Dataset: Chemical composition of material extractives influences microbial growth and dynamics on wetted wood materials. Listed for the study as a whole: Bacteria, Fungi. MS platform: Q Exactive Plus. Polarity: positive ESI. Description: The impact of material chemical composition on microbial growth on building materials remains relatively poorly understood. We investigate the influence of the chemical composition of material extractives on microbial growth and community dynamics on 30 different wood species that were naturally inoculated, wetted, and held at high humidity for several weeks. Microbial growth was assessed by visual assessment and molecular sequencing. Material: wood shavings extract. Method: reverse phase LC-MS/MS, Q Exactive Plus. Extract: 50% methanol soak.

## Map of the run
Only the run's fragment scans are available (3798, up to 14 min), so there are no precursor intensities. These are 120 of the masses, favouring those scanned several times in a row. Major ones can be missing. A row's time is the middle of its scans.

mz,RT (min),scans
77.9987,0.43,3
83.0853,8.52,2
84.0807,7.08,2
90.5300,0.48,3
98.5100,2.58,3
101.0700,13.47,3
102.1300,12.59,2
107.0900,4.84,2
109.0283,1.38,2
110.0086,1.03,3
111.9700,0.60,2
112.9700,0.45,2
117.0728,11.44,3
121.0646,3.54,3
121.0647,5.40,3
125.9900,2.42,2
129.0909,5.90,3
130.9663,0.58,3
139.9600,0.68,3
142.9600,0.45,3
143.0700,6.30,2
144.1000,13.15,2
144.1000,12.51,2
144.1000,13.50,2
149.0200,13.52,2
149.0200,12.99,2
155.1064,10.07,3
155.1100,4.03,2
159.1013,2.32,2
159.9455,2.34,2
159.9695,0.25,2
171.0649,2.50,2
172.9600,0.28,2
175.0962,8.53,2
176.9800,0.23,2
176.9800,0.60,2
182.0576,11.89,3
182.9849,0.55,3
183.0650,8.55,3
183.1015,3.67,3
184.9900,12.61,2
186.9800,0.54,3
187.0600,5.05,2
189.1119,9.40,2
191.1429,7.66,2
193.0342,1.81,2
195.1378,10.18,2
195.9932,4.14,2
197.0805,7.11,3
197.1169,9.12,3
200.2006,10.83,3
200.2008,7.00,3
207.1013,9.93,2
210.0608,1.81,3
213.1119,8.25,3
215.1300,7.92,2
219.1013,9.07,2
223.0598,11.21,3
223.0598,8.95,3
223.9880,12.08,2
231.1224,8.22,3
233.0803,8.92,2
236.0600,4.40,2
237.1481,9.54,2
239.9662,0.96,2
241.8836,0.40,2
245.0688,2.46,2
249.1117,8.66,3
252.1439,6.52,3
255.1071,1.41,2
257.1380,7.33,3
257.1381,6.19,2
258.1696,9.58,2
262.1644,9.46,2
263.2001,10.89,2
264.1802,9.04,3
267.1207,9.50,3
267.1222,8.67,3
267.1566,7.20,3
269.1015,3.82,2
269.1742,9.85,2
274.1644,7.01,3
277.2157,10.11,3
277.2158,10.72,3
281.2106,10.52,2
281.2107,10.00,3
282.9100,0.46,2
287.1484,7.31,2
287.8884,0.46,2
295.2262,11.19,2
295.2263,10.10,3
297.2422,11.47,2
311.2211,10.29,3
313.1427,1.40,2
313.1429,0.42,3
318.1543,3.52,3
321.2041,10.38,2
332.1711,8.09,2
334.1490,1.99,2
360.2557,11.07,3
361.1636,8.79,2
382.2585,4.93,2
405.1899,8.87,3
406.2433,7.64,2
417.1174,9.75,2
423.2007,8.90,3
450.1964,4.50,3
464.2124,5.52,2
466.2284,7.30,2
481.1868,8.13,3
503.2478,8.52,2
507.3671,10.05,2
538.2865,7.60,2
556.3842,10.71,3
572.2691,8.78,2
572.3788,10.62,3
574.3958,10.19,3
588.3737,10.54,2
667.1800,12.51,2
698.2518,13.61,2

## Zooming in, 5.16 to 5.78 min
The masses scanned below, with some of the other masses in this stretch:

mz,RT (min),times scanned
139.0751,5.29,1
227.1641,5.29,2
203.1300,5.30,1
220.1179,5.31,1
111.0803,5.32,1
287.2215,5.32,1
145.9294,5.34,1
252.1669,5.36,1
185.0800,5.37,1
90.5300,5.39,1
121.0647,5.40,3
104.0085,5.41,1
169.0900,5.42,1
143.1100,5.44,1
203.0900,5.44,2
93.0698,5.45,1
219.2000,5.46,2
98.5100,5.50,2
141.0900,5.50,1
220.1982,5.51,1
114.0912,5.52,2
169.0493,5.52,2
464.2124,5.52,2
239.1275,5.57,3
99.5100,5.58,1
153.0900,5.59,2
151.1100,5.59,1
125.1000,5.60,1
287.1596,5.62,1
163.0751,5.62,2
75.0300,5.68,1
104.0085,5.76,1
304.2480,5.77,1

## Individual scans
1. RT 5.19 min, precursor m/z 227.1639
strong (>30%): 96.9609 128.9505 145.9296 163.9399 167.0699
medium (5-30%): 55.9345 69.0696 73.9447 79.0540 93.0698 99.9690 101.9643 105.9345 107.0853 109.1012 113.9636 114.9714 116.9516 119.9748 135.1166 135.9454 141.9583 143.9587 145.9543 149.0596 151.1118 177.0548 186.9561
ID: Reads as inorganic or metal-containing ion. Confidence 0.80.

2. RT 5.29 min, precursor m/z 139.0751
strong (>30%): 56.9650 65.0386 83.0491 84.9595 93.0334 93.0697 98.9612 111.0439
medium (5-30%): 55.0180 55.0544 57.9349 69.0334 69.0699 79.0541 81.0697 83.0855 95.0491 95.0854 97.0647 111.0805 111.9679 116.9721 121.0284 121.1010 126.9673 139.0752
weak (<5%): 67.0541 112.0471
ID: Likely formula C8H10O2 ([M+H]+, ion C8H11O2+). Confidence 0.93.
Peak formulas, by exact mass:
- 139.0752: C8H11O2+ precursor
- 111.0805: C7H11O+ (loss of CO)
- 111.0439: C6H7O2+ (loss of C2H4)
- 97.0647: C6H9O+ (loss of C2H2O)
- 95.0854: C7H11+ (loss of CO2)
- 95.0491: C6H7O+ (loss of C2H4O)
- 93.0697: C7H9+ (loss of CH2O2)
- 93.0334: C6H5O+ (loss of C2H6O)
- 83.0855: C6H11+ (loss of C2O2)
- 83.0491: C5H7O+ (loss of C3H4O)
- 81.0697: C6H9+ (loss of C2H2O2)
- 79.0541: C6H7+ (loss of C2H4O2)
- 69.0699: C5H9+ (loss of C3H2O2)
- 69.0334: C4H5O+ (loss of C4H6O)
- 67.0541: C5H7+ (loss of C3H4O2)
- 65.0386: C5H5+ (loss of C3H6O2)
- 55.0544: C4H7+ (loss of C4H4O2)
- 55.0180: C3H3O+ (loss of C5H8O)

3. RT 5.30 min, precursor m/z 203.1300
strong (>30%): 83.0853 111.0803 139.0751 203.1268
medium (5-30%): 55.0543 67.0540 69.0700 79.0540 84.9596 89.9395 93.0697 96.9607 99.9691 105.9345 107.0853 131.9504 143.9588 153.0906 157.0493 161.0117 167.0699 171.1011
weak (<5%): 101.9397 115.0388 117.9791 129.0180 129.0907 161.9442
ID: Ion formula C10H19O4+; adduct and structure open. Confidence 0.91.
Peak formulas, by exact mass:
- 203.1268: C10H19O4+ precursor
- 171.1011: C9H15O3+ (loss of CH4O)
- 153.0906: C9H13O2+
- 139.0751: C8H11O2+
- 129.0907: C7H13O2+ (loss of C3H6O2)
- 115.0388: C5H7O3+ (loss of C5H12O)
- 111.0803: C7H11O+ (loss of C3H8O3)
- 107.0853: C8H11+
- 93.0697: C7H9+
- 83.0853: C6H11+ (loss of C4H8O4)
- 79.0540: C6H7+
- 69.0700: C5H9+ (loss of C5H10O4)
- 67.0540: C5H7+ (loss of C5H12O4)
- 55.0543: C4H7+ (loss of C6H12O4)

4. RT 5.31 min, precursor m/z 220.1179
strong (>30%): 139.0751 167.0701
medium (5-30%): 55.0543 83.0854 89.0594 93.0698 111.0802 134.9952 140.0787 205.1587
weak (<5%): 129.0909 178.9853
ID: Likely formula C9H14O5 ([M+NH4]+, ion C9H18NO5+). Confidence 0.97.
Peak formulas, by exact mass:
- 167.0701: C9H11O3+ (loss of 2 H2O + NH3)
- 139.0751: C8H11O2+
- 111.0802: C7H11O+ (loss of C2H7NO4)
- 93.0698: C7H9+
- 89.0594: C4H9O2+ (loss of C5H9NO3)
- 83.0854: C6H11+ (loss of C3H7NO5)
- 55.0543: C4H7+ (loss of C5H11NO5)

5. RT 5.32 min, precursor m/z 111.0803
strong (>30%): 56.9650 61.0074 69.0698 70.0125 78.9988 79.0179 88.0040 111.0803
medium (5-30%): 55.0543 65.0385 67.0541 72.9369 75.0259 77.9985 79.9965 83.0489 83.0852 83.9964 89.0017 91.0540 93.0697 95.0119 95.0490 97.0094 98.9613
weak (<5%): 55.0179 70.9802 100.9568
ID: Likely formula C7H10O ([M+H]+, ion C7H11O+). Much of the strong signal is not assigned to this ion.

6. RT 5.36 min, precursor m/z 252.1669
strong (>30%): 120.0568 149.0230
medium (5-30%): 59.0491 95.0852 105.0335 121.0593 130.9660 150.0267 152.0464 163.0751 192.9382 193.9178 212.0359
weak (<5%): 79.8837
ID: Low-mass fragments fit 95.0852 C7H11+, 59.0491 C3H7O+. Formula: undetermined. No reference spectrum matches.

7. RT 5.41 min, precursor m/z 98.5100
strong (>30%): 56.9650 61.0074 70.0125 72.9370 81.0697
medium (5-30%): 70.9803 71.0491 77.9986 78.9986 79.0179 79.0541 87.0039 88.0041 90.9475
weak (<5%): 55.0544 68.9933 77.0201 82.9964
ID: Formula: undetermined. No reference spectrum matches.

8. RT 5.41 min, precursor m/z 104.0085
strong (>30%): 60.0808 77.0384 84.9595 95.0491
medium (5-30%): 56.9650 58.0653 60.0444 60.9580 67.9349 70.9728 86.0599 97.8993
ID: Formula: undetermined. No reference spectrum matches.

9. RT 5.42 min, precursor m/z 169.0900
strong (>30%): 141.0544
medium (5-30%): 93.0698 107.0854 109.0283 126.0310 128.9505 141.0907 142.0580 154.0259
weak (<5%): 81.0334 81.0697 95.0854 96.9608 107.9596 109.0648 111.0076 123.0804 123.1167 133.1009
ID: Low-mass fragments fit 107.0854 C8H11+, 93.0698 C7H9+. Formula: undetermined. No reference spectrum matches.

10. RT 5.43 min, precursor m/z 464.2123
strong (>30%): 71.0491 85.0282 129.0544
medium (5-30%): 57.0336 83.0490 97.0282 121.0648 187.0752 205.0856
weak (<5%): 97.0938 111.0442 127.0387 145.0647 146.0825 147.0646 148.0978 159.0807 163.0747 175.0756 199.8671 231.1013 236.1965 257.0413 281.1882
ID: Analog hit: Verbasoside | CC1OC(OC2C(O)C(CO)OC(OCCc3ccc(O)c(O)c3)C2O)C(O)C(O)C1O | [M+NH4]+ | delta -15.9949 | -O. Formula C20H30O11, [M+NH4]+. The link is tentative.
Peak formulas, by exact mass:
- 231.1013: C14H15O3+
- 205.0856: C12H13O3+
- 187.0752: C12H11O2+
- 175.0756: C11H11O2+
- 163.0747: C10H11O2+
- 159.0807: C11H11O+
- 147.0646: C6H11O4+
- 145.0647: C10H9O+
- 129.0544: C6H9O3+
- 127.0387: C6H7O3+
- 121.0648: C8H9O+
- 111.0442: C6H7O2+
- 97.0282: C5H5O2+
- 85.0282: C4H5O2+
- 83.0490: C5H7O+
- 71.0491: C4H7O+
- 57.0336: C3H5O+

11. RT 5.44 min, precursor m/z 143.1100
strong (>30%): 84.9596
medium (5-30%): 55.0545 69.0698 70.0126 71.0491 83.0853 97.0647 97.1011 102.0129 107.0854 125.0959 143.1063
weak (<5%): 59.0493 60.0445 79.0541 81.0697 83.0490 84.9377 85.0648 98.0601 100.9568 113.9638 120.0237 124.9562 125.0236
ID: Formula: undetermined. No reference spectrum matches.

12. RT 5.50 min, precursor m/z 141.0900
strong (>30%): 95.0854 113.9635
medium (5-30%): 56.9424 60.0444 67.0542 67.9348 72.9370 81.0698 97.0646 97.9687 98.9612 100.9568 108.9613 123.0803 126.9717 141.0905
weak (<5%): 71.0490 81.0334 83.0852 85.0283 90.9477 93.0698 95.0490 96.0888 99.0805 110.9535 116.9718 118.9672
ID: Likely formula C8H12O2 ([M+H]+, ion C8H13O2+). Much of the strong signal is not assigned to this ion.

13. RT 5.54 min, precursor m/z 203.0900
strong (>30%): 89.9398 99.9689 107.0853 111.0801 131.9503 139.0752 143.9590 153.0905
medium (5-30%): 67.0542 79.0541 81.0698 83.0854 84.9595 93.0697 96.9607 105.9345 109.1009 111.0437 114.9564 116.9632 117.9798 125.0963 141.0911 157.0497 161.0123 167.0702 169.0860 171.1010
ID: Ion formula probably C9H15O5+. This spectrum alone may not be enough to confirm it. Confidence 0.70.
Peak formulas, by exact mass:
- 167.0702: C9H11O3+ (loss of 2 H2O)
- 157.0497: C7H9O4+ (loss of C2H6O)
- 141.0911: C8H13O2+ (loss of CH2O3)
- 139.0752: C8H11O2+ (loss of CH2O2 + H2O)
- 125.0963: C8H13O+ (loss of CH2O4)
- 111.0801: C7H11O+ (loss of C2H4O4)
- 111.0437: C6H7O2+ (loss of C3H8O3)
- 107.0853: C8H11+ (loss of CH4O5)
- 93.0697: C7H9+ (loss of C2H6O5)
- 83.0854: C6H11+ (loss of C3H4O5)
- 81.0698: C6H9+ (loss of C3H6O5)
- 79.0541: C6H7+ (loss of C3H8O5)
- 67.0542: C5H7+ (loss of C4H8O5)

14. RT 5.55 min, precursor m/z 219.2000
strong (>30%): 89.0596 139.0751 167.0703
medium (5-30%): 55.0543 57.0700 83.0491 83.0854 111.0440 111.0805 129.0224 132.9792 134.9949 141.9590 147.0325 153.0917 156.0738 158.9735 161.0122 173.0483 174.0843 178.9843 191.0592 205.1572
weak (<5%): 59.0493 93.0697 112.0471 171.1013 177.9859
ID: Formula: undetermined. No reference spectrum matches.

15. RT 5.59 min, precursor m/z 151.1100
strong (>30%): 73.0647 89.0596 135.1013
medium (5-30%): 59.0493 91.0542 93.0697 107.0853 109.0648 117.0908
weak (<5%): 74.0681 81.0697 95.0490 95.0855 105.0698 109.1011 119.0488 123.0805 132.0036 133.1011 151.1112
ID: Ion formula C10H15O+; adduct and structure open. Much of the strong signal is not assigned to this ion.

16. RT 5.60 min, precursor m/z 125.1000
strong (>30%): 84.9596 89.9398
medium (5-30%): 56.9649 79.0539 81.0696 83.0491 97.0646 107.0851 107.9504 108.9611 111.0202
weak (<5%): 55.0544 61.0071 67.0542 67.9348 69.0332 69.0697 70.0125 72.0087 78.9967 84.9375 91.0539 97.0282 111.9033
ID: Formula: undetermined. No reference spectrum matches.

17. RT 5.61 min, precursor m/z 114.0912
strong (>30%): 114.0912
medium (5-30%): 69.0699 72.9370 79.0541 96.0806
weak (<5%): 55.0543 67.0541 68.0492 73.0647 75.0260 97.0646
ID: Tentatively Caprolactam, OC1=NCCCCC1 (C6H11NO, [M+H]+). Confidence 0.64.
Ranked candidates:
- Caprolactam, OC1=NCCCCC1 as [M+H]+ (64%)
- Aminocaproic acid, NCCCCCC(=O)O as [M+H-H2O]+ (4%)
- none of these (32%)
Peak formulas, by exact mass:
- 114.0912: C6H12NO+ precursor
- 97.0646: C6H9O+ (loss of NH3)
- 96.0806: C6H10N+ (loss of H2O)
- 79.0541: C6H7+ (loss of H2O + NH3)
- 73.0647: C4H9O+ (loss of C2H3N)
- 69.0699: C5H9+ (loss of CH3NO)
- 68.0492: C4H6N+ (loss of C2H6O)
- 67.0541: C5H7+ (loss of CH5NO)
- 55.0543: C4H7+ (loss of C2H5NO)

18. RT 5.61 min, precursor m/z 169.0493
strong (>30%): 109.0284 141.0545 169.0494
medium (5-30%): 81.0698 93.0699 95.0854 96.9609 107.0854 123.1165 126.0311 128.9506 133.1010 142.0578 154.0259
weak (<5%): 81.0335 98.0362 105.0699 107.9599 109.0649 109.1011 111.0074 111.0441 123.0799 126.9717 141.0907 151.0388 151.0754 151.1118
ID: Likely formula C8H8O4 ([M+H]+, ion C8H9O4+). Confidence 0.99.
Ranked candidates for C8H8O4 [M+H]+:
- 2,6-Dimethoxyquinone, COC1=CC(=O)C=C(OC)C1=O (16%)
- 2,5-Dimethoxy-1,4-benzoquinone, COC1=CC(=O)C(OC)=CC1=O (10%)
- 4,5-dimethoxycyclohexa-3,5-diene-1,2-dione, COC1=CC(=O)C(=O)C=C1OC (4%)
- 3,5-dimethoxycyclohexa-3,5-diene-1,2-dione, COC1=CC(=O)C(=O)C(OC)=C1 (4%)
- none of these (66%)
Peak formulas, by exact mass:
- 169.0494: C8H9O4+ precursor
- 141.0545: C7H9O3+ (loss of CO)
- 126.0311: C6H6O3+•
- 109.0284: C6H5O2+ (loss of C2H4O2)
- 81.0698: C6H9+ (loss of C2O4)
- 81.0335: C5H5O+ (loss of C3H4O3)

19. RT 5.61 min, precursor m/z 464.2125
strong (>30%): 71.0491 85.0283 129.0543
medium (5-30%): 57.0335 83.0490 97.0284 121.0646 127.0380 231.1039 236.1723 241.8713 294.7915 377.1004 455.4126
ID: Likely formula C20H30O11 ([M+NH4]+, ion C20H34NO11+). Confidence 0.98.
Ranked candidates for C20H30O11 [M+NH4]+:
- crosatoside B, CC1OC(OC2C(OCCc3ccc(O)cc3)OC(CO)C(O)C2O)C(O)C(O)C1O (7%)
- CC1OC(OCC2OC(Oc3ccc(CCO)cc3)C(O)C(O)C2O)C(O)C(O)C1O (4%)
- none of these (89%)
Peak formulas, by exact mass:
- 129.0543: C6H9O3+
- 127.0380: C6H7O3+
- 121.0646: C8H9O+
- 97.0284: C5H5O2+
- 85.0283: C4H5O2+
- 83.0490: C5H7O+
- 71.0491: C4H7O+
- 57.0335: C3H5O+

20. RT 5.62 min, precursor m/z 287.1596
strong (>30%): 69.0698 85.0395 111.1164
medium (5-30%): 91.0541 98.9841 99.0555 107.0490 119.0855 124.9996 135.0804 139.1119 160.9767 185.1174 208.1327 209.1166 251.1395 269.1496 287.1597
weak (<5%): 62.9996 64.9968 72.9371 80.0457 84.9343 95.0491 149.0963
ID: Ion formula probably C13H23N2O5+. Confidence 0.63.
Peak formulas, by exact mass:
- 287.1597: C13H23N2O5+ precursor
- 269.1496: C13H21N2O4+ (loss of H2O)
- 251.1395: C13H19N2O3+ (loss of 2 H2O)
- 209.1166: C12H17O3+ (loss of CH6N2O2)
- 208.1327: C12H18NO2+ (loss of CH5NO3)
- 185.1174: C10H17O3+ (loss of C3H6N2O2)
- 149.0963: C10H13O+ (loss of C3H10N2O4)
- 139.1119: C9H15O+ (loss of C4H8N2O4)
- 135.0804: C9H11O+ (loss of C4H12N2O4)
- 119.0855: C9H11+ (loss of C4H12N2O5)
- 111.1164: C8H15+ (loss of C5H8N2O5)
- 107.0490: C7H7O+ (loss of C6H16N2O4)
- 99.0555: C4H7N2O+ (loss of C9H16O4)
- 91.0541: C7H7+ (loss of C6H16N2O5)
- 85.0395: C3H5N2O+
- 69.0698: C5H9+

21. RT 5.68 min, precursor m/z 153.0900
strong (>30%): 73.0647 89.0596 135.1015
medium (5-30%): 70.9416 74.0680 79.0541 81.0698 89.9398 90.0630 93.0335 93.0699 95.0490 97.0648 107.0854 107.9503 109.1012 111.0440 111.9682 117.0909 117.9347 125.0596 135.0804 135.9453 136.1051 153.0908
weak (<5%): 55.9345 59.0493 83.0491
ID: Likely formula C9H12O2 ([M+H]+, ion C9H13O2+). Confidence 0.75.
Peak formulas, by exact mass:
- 153.0908: C9H13O2+ precursor
- 135.0804: C9H11O+ (loss of H2O)
- 125.0596: C7H9O2+ (loss of C2H4)
- 111.0440: C6H7O2+ (loss of C3H6)
- 109.1012: C8H13+ (loss of CO2)
- 107.0854: C8H11+ (loss of CH2O2)
- 97.0648: C6H9O+ (loss of C3H4O)
- 95.0490: C6H7O+ (loss of C3H6O)
- 93.0699: C7H9+ (loss of C2H4O2)
- 93.0335: C6H5O+ (loss of C3H8O)
- 83.0491: C5H7O+ (loss of C4H6O)
- 81.0698: C6H9+ (loss of C3H4O2)
- 79.0541: C6H7+ (loss of C3H6O2)
- 73.0647: C4H9O+ (loss of C5H4O)
- 59.0493: C3H7O+ (loss of C6H6O)

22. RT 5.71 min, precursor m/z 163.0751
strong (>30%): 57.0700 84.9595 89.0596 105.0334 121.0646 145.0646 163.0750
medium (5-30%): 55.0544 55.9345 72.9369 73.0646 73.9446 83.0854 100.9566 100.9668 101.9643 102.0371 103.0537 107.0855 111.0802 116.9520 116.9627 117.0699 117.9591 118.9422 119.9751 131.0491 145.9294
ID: Ion formula C10H11O2+; adduct and structure open. Possibly formed in the source. Confidence 1.00.
Peak formulas, by exact mass:
- 163.0750: C10H11O2+ precursor
- 145.0646: C10H9O+ (loss of H2O)
- 131.0491: C9H7O+ (loss of CH4O)
- 121.0646: C8H9O+ (loss of C2H2O)
- 117.0699: C9H9+ (loss of CH2O2)
- 107.0855: C8H11+ (loss of C2O2)
- 105.0334: C7H5O+ (loss of C3H6O)
- 103.0537: C8H7+ (loss of C2H4O2)
- 55.0544: C4H7+ (loss of C6H4O2)

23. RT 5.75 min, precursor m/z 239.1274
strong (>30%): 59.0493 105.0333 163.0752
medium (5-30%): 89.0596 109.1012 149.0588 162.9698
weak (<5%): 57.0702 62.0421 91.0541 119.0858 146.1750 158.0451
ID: Likely formula C13H18O4 ([M+H]+, ion C13H19O4+). Confidence 0.98.
Ranked candidates for C13H18O4 [M+H]+:
- 2-[2-(2-methoxyethoxy)ethoxy]-1-phenylethanone, COCCOCCOCC(=O)c1ccccc1 (14%)
- 1-(2-hydroxypropoxy)propan-2-yl benzoate, CC(O)COCC(C)OC(=O)c1ccccc1 (9%)
- none of these (77%)
Peak formulas, by exact mass:
- 163.0752: C10H11O2+ (loss of C3H8O2)
- 149.0588: C9H9O2+ (loss of C4H10O2)
- 119.0858: C9H11+ (loss of C4H8O4)
- 109.1012: C8H13+ (loss of C5H6O4)
- 105.0333: C7H5O+ (loss of C6H14O3)
- 91.0541: C7H7+ (loss of C6H12O4)
- 89.0596: C4H9O2+ (loss of C9H10O2)
- 59.0493: C3H7O+ (loss of C10H12O3)

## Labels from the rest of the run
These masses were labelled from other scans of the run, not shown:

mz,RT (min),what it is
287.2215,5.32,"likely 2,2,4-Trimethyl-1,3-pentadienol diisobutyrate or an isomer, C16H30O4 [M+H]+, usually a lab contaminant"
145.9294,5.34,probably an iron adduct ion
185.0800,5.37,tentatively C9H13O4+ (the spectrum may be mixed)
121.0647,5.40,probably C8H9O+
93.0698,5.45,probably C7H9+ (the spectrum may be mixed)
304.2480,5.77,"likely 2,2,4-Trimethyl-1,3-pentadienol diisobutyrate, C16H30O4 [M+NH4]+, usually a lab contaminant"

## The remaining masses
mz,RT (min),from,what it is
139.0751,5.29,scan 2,probably C8H10O2 [M+H]+
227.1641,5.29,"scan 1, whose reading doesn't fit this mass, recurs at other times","unknown (perhaps background, or a peak's tail)"
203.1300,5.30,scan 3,C10H19O4+
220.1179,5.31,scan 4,probably C9H14O5 [M+NH4]+
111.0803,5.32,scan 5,probably C7H10O [M+H]+ (the spectrum may be mixed)
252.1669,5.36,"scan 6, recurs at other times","unknown (perhaps background, or a peak's tail)"
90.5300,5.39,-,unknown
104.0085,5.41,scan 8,unknown
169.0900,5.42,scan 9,unknown
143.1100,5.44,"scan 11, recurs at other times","unknown (perhaps background, or a peak's tail)"
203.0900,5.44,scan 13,tentatively C9H15O5+
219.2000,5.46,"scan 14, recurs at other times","unknown (perhaps background, or a peak's tail)"
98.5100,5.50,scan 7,unknown
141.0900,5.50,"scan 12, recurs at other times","probably C8H12O2 [M+H]+ (the spectrum may be mixed) (perhaps background, or a peak's tail)"
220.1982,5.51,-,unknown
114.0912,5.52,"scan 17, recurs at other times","tentatively Caprolactam, C6H11NO [M+H]+, usually a lab contaminant (perhaps background, or a peak's tail)"
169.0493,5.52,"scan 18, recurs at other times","probably C8H8O4 [M+H]+ (perhaps background, or a peak's tail)"
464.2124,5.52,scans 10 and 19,probably C20H30O11 [M+NH4]+
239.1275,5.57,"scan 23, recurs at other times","probably C13H18O4 [M+H]+ (perhaps background, or a peak's tail)"
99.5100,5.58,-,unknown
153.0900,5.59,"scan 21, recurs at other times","probably C9H12O2 [M+H]+ (perhaps background, or a peak's tail)"
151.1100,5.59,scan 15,probably C10H15O+ (the spectrum may be mixed)
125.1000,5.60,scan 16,unknown
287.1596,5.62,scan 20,tentatively C13H23N2O5+
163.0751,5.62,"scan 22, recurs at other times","C10H11O2+ (perhaps background, or a peak's tail)"
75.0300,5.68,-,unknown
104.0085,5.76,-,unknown